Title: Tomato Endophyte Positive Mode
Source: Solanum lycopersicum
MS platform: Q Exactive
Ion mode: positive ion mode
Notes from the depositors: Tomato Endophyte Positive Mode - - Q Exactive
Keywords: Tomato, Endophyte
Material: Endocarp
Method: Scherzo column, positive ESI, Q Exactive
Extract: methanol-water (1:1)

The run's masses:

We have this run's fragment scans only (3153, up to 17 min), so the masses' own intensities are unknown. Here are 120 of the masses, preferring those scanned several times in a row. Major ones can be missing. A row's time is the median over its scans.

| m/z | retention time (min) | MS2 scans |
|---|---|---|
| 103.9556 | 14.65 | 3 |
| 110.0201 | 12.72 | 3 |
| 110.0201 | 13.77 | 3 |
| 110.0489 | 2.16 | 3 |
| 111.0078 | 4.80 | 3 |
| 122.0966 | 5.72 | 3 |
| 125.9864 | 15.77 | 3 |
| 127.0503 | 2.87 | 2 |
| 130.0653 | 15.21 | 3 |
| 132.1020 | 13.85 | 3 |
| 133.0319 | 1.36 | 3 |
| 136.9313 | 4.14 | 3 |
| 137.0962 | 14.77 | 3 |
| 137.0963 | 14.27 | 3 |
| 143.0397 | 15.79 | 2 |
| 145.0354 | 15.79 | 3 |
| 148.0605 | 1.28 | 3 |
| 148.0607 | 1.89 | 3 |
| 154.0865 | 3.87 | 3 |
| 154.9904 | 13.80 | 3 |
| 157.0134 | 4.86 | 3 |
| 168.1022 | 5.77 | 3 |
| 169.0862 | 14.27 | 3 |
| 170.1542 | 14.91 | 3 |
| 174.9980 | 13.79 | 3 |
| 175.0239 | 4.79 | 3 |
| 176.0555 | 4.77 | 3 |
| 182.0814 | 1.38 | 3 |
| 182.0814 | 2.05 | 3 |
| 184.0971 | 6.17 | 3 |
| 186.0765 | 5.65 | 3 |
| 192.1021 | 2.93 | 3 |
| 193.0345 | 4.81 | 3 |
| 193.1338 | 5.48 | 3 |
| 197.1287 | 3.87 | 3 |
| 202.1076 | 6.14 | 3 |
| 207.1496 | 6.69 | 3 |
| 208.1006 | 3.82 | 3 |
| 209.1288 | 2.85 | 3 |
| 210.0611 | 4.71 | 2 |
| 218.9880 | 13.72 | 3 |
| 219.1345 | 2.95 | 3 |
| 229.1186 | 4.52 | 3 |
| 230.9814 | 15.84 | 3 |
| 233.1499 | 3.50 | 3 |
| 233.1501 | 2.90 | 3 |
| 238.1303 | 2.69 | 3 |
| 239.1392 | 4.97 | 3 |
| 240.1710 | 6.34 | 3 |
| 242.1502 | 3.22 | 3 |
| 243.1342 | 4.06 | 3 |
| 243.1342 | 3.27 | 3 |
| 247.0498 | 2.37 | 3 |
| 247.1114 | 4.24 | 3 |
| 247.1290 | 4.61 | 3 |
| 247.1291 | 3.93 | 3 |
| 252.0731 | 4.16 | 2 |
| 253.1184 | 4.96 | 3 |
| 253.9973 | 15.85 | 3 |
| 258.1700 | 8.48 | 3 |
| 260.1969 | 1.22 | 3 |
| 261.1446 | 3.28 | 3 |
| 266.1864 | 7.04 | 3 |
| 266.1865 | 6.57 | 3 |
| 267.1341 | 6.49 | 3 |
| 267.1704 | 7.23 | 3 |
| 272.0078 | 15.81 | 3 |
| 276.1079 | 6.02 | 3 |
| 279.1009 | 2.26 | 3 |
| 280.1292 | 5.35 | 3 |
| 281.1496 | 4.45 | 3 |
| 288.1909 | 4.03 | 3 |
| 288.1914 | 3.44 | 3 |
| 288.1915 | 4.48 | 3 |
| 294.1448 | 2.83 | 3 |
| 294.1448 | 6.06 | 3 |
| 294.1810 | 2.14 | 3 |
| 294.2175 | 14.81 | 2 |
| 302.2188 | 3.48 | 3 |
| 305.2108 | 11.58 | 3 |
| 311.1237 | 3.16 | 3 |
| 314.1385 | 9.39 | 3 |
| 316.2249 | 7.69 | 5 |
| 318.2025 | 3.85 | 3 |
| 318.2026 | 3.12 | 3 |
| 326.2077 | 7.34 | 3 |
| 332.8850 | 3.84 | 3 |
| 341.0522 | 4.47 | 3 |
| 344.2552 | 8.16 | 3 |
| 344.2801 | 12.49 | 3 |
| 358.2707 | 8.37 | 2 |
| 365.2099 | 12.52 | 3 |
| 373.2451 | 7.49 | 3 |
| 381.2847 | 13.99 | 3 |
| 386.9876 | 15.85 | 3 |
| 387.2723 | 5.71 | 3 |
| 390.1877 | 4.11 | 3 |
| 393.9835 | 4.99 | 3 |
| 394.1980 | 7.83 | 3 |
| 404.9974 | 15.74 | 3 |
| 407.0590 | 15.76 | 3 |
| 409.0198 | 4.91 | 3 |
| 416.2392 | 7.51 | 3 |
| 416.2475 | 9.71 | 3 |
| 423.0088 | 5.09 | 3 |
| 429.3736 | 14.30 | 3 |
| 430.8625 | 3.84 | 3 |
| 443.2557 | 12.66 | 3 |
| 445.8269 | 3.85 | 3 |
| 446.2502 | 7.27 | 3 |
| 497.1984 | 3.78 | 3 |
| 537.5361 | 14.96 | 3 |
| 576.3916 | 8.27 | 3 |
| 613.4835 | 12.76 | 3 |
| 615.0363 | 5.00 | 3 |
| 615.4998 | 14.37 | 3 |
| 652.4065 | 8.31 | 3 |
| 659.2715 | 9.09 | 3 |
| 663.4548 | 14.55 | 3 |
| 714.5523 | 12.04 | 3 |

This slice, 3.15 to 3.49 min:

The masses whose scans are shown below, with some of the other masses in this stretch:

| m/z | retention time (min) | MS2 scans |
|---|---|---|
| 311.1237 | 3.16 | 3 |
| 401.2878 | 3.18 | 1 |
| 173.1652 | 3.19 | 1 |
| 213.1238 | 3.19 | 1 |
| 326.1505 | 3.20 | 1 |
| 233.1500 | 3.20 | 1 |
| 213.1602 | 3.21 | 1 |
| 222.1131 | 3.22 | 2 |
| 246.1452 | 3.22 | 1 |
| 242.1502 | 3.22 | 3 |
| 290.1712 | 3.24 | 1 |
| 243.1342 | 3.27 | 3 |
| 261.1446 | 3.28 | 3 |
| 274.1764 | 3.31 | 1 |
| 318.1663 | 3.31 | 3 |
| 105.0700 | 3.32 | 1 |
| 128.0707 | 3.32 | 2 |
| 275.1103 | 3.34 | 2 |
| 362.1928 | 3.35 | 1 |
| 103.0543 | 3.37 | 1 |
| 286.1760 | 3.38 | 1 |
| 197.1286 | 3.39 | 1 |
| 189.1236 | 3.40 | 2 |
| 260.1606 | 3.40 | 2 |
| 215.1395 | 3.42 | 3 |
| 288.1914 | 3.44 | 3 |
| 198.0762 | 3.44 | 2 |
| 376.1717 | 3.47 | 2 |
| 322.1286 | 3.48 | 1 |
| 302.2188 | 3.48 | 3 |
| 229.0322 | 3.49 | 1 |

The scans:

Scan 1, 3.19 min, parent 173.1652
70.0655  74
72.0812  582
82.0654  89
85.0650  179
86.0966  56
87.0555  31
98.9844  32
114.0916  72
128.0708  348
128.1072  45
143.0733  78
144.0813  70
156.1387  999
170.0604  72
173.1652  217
Fragment formulas: 156.1387 C9H18NO+, 85.0650 C5H9O+, 82.0654 C5H8N+, 72.0812 C4H10N+. Ion C9H21N2O+, likely [M+H]+ of C9H20N2O; structure open. Estimated probability 0.98.

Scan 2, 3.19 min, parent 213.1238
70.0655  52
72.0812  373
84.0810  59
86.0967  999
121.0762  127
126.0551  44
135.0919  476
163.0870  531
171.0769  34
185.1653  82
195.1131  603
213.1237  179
Fragment formulas: 195.1131 C10H15N2O2+, 163.0870 C9H11N2O+, 86.0967 C5H12N+. The ion is C10H17N2O3+. Estimated probability 0.97.

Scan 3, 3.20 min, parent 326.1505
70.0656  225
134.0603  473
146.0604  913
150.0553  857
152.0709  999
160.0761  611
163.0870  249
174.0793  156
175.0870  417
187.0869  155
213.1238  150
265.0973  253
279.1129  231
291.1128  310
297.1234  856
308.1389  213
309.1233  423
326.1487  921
Ion C18H20N3O3+, likely [M+H]+ of C18H19N3O3; structure open. Estimated probability 0.83.
Candidates for C18H19N3O3 [M+H]+, with the chance of each: Cc1ncc(CO)c(C=NCCc2c[nH]c3ccc(O)cc23)c1O (0.20); Cc1ncc(CO)c(C2NCCc3c2[nH]c2ccc(O)cc32)c1O (in silico) (0.07); something else (0.73)

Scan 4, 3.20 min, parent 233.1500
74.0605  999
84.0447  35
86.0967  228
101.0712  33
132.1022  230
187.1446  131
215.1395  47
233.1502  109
Ion C10H21N2O4+, likely [M+H]+ of C10H20N2O4; structure open. Estimated probability 0.99. Class: Carboxylic acids and derivatives.

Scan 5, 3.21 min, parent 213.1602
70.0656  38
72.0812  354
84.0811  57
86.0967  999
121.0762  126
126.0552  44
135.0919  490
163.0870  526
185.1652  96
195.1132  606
Peaks explained: 135.0919 C8H11N2+, 86.0967 C5H12N+. The ion is C11H21N2O2+. Estimated probability 0.90. Class: Carboxylic acids and derivatives.

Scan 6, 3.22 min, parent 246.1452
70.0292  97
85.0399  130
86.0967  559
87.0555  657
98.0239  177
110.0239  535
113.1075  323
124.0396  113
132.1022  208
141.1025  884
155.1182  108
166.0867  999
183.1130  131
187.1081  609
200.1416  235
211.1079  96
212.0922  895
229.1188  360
Fragments: 166.0867 C9H12NO2+, 141.1025 C7H13N2O+, 87.0555 C3H7N2O+. Ion C10H20N3O4+, likely [M+H]+ of C10H19N3O4; structure open. Estimated probability 0.99.
Candidates for C10H19N3O4 [M+H]+, with the chance of each: Asparaginyl-Isoleucine, CCC(C)C(NC(=O)C(N)CC(N)=O)C(=O)O (0.18); Asn-Leu, CC(C)CC(NC(=O)C(N)CC(N)=O)C(=O)O (0.04); something else (0.78)

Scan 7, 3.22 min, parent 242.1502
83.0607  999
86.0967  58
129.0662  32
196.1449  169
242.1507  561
The ion is C11H20N3O3+. Estimated probability 0.99.

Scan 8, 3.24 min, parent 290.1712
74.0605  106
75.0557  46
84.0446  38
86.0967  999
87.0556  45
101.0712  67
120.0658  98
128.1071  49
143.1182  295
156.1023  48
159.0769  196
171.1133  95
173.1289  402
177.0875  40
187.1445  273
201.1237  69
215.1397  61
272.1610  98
Ion C12H24N3O5+, likely [M+H]+ of C12H23N3O5; structure open. Estimated probability 0.96.
Candidates for C12H23N3O5 [M+H]+, with the chance of each: Leu-Ser-Ala, CC(C)CC(N)C(=O)NC(CO)C(=O)NC(C)C(=O)O (0.08); Ser-Leu-Ala, CC(C)CC(NC(=O)C(N)CO)C(=O)NC(C)C(=O)O (0.07); Gly-Leu-Thr, CC(C)CC(NC(=O)CN)C(=O)NC(C(=O)O)C(C)O (0.06); something else (0.79)

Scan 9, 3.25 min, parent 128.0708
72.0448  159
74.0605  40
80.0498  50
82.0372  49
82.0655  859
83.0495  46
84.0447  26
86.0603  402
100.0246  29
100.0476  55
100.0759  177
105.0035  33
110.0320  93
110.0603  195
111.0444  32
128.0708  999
The ion is C6H10NO2+. Estimated probability 1.00.

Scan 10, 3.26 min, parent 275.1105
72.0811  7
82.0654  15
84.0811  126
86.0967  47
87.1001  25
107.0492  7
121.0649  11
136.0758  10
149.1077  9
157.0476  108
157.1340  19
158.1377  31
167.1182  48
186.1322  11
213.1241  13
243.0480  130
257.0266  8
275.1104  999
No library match. No formula scored well. Small ions: 167.1182 C9H15N2O+, 121.0649 C8H9O+, 86.0967 C5H12N+, 84.0811 C5H10N+, 82.0654 C5H8N+. Possible markers: 86.0967 (leucine or isoleucine immonium), 84.0811 (lysine or pipecolate immonium).

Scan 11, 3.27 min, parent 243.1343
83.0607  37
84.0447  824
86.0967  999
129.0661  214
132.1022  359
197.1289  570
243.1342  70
Fragments: 197.1289 C10H17N2O2+, 132.1022 C6H14NO2+, 86.0967 C5H12N+, 84.0447 C4H6NO+. The ion is C11H19N2O4+. Estimated probability 1.00.

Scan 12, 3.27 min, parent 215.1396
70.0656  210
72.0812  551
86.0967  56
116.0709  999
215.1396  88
Likely Valylproline, CC(C)C(N)C(=O)N1CCCC1C(=O)O or a close isomer (C10H18N2O3, [M+H]+). Estimated probability 0.77.

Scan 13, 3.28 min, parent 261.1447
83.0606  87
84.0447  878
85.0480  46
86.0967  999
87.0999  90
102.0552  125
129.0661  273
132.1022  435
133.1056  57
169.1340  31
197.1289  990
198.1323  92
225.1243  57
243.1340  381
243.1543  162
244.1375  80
Peaks explained: 243.1340 C11H19N2O4+, 197.1289 C10H17N2O2+, 132.1022 C6H14NO2+, 129.0661 C5H9N2O2+, 86.0967 C5H12N+, 84.0447 C4H6NO+. Ion C11H21N2O5+, likely [M+H]+ of C11H20N2O5; structure open. Estimated probability 0.99.
Candidates for C11H20N2O5 [M+H]+, with the chance of each: glutamylisoleucine, CCC(C)C(NC(=O)C(N)CCC(=O)O)C(=O)O (0.43); Glu-Leu, CC(C)CC(NC(=O)C(N)CCC(=O)O)C(=O)O (0.03); gamma-Glu-Ile, CCC(C)C(NC(=O)CCC(N)C(=O)O)C(=O)O (0.03); something else (0.51)

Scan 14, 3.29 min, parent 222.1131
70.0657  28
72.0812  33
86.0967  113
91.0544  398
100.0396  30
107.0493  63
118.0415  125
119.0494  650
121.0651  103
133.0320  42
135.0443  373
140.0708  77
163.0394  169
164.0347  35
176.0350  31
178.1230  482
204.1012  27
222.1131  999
The ion is C12H16NO3+. Estimated probability 1.00.

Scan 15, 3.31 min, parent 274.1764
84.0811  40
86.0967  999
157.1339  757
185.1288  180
Ion C12H24N3O4+, likely [M+H]+ of C12H23N3O4; structure open. Estimated probability 0.99.
Candidates for C12H23N3O4 [M+H]+, with the chance of each: Ile-Ala-Ala, CCC(C)C(N)C(=O)NC(C)C(=O)NC(C)C(=O)O (0.13); Leu-Ala-Ala, CC(C)CC(N)C(=O)NC(C)C(=O)NC(C)C(=O)O (0.07); Ala-Ile-Ala, CCC(C)C(NC(=O)C(C)N)C(=O)NC(C)C(=O)O (0.05); Ala-Leu-Ala, CC(C)CC(NC(=O)C(C)N)C(=O)NC(C)C(=O)O (0.03); something else (0.72)

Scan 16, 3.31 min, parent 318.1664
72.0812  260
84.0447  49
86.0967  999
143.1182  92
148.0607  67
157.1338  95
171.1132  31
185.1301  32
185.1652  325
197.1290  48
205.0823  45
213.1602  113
Fragment formulas: 213.1602 C11H21N2O2+, 185.1652 C10H21N2O+, 157.1338 C8H17N2O+, 143.1182 C7H15N2O+, 86.0967 C5H12N+, 72.0812 C4H10N+. Ion C13H24N3O6+, likely [M+H]+ of C13H23N3O6; structure open. Estimated probability 0.97. Class: Polypeptides.

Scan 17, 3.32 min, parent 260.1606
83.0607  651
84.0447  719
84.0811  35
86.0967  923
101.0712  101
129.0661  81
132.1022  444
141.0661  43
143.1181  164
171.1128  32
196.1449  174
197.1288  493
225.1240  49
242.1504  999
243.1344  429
Fragments: 242.1504 C11H20N3O3+, 197.1288 C10H17N2O2+, 132.1022 C6H14NO2+, 86.0967 C5H12N+, 84.0447 C4H6NO+, 83.0607 C4H7N2+. Ion C11H22N3O4+, likely [M+H]+ of C11H21N3O4; structure open. Estimated probability 0.99.
Candidates for C11H21N3O4 [M+H]+, with the chance of each: Gln-Ile, CCC(C)C(NC(=O)C(N)CCC(N)=O)C(=O)O (0.10); Gln-Leu, CC(C)CC(NC(=O)C(N)CCC(N)=O)C(=O)O (0.06); something else (0.84)

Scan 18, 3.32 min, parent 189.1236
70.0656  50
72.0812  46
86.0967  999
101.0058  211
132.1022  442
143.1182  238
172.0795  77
Ion C8H17N2O3+, likely [M+H]+ of C8H16N2O3; structure open. Estimated probability 1.00.
Candidates for C8H16N2O3 [M+H]+, with the chance of each: Gly-Leu, CC(C)CC(NC(=O)CN)C(=O)O (0.13); Gly-Ile, CCC(C)C(NC(=O)CN)C(=O)O (0.06); something else (0.81)

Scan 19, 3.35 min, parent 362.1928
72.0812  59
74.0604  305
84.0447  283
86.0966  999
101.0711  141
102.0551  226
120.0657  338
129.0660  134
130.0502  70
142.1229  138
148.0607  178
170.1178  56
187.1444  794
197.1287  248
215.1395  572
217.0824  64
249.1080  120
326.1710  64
Ion C15H28N3O7+, likely [M+H]+ of C15H27N3O7; structure open. Estimated probability 0.98.
Candidates for C15H27N3O7 [M+H]+, with the chance of each: Leu-Thr-Glu, CC(C)CC(N)C(=O)NC(C(=O)NC(CCC(=O)O)C(=O)O)C(C)O (0.12); Ile-Thr-Glu, CCC(C)C(N)C(=O)NC(C(=O)NC(CCC(=O)O)C(=O)O)C(C)O (0.09); something else (0.79)

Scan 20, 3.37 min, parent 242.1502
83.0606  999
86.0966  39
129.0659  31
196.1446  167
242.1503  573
Fragments: 196.1446 C10H18N3O+, 83.0606 C4H7N2+. The ion is C11H20N3O3+. Estimated probability 0.99.

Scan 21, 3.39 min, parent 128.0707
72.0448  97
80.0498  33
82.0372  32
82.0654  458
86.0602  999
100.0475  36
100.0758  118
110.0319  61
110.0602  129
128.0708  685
Assigned ions: 86.0602 C4H8NO+, 82.0654 C5H8N+. Level 3: related to the [M+H-H2O]+ ion of 5-aminolevulinic acid, NCC(=O)CCC(=O)O, with +CH2 (+14.0157 Da). (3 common, 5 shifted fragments) That gives C6H10NO2+. Treat the relationship as a lead only.

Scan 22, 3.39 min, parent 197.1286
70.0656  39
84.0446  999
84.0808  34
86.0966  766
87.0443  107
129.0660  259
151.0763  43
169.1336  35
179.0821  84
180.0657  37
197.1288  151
The ion is C10H17N2O2+. Estimated probability 0.93. Class: Carboxylic acids and derivatives. Possibly formed in the source.

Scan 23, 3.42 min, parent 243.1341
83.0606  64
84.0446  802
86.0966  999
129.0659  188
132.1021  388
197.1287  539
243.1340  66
Elutes with scan 13, and the two masses fit one molecule, C11H20N2O5, as [M+H]+ there and [M+H-H2O]+ here. The ion is then C11H19N2O4+.

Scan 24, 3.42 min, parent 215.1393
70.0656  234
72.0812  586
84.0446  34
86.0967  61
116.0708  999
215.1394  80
Assigned ions: 116.0708 C5H10NO2+, 86.0967 C5H12N+, 72.0812 C4H10N+, 70.0656 C4H8N+. The ion is C10H19N2O3+. Possibly formed in the source. Estimated probability 1.00.

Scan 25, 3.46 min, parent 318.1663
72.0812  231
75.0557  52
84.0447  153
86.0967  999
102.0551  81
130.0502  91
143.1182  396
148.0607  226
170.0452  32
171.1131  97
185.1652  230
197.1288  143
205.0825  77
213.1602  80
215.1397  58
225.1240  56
[M+H]+ of C13H23N3O6; a weak lead is Leu-Gly-Glu, CC(C)CC(N)C(=O)NCC(=O)NC(CCC(=O)O)C(=O)O or something close to it. Estimated probability 0.51.

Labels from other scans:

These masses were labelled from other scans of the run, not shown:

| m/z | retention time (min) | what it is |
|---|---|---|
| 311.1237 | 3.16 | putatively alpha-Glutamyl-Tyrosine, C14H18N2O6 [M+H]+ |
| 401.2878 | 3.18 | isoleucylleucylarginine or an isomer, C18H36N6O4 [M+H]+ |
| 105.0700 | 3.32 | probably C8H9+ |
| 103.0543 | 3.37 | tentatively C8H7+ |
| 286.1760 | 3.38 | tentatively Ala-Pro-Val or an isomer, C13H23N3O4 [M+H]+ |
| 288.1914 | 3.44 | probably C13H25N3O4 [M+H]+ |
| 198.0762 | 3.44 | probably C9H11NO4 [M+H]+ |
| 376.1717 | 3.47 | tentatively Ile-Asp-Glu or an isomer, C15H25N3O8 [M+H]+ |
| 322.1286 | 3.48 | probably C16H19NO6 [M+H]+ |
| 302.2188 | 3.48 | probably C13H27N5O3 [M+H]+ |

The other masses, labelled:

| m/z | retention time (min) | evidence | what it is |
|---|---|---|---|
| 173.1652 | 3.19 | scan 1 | probably C9H20N2O [M+H]+ |
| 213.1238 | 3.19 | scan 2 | C10H17N2O3+ |
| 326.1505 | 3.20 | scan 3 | probably C18H19N3O3 [M+H]+ |
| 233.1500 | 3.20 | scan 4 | probably C10H20N2O4 [M+H]+ |
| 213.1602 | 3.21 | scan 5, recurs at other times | C11H21N2O2+ (perhaps background, or a peak's tail) |
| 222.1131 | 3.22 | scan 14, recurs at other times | C12H16NO3+ (perhaps background, or a peak's tail) |
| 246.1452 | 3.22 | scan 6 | probably C10H19N3O4 [M+H]+ |
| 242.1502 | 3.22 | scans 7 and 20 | C11H20N3O3+ |
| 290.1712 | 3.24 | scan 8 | probably C12H23N3O5 [M+H]+ |
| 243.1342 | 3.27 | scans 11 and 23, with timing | probably [M+H-H2O]+ of the molecule that gives 261.1446 (C11H20N2O5) |
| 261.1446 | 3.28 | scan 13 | probably C11H20N2O5 [M+H]+ |
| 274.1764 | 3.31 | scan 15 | probably C12H23N3O4 [M+H]+ |
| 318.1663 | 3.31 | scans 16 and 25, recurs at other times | tentatively Leu-Gly-Glu or an isomer, C13H23N3O6 [M+H]+ (perhaps background, or a peak's tail) |
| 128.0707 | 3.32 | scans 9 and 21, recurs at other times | C6H10NO2+ (perhaps background, or a peak's tail) |
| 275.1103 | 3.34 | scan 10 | unknown |
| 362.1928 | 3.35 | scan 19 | probably C15H27N3O7 [M+H]+ |
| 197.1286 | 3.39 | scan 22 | C10H17N2O2+ |
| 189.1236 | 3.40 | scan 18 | probably C8H16N2O3 [M+H]+ |
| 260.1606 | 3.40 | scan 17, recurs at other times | probably C11H21N3O4 [M+H]+ (perhaps background, or a peak's tail) |
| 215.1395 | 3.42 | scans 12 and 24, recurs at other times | likely Valylproline or an isomer, C10H18N2O3 [M+H]+ (perhaps background, or a peak's tail) |
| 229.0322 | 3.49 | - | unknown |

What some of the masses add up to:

- At 3.28 min, 2 masses probably come from one molecule, C11H20N2O5: 261.1446 [M+H]+ and 243.1342 [M+H-H2O]+.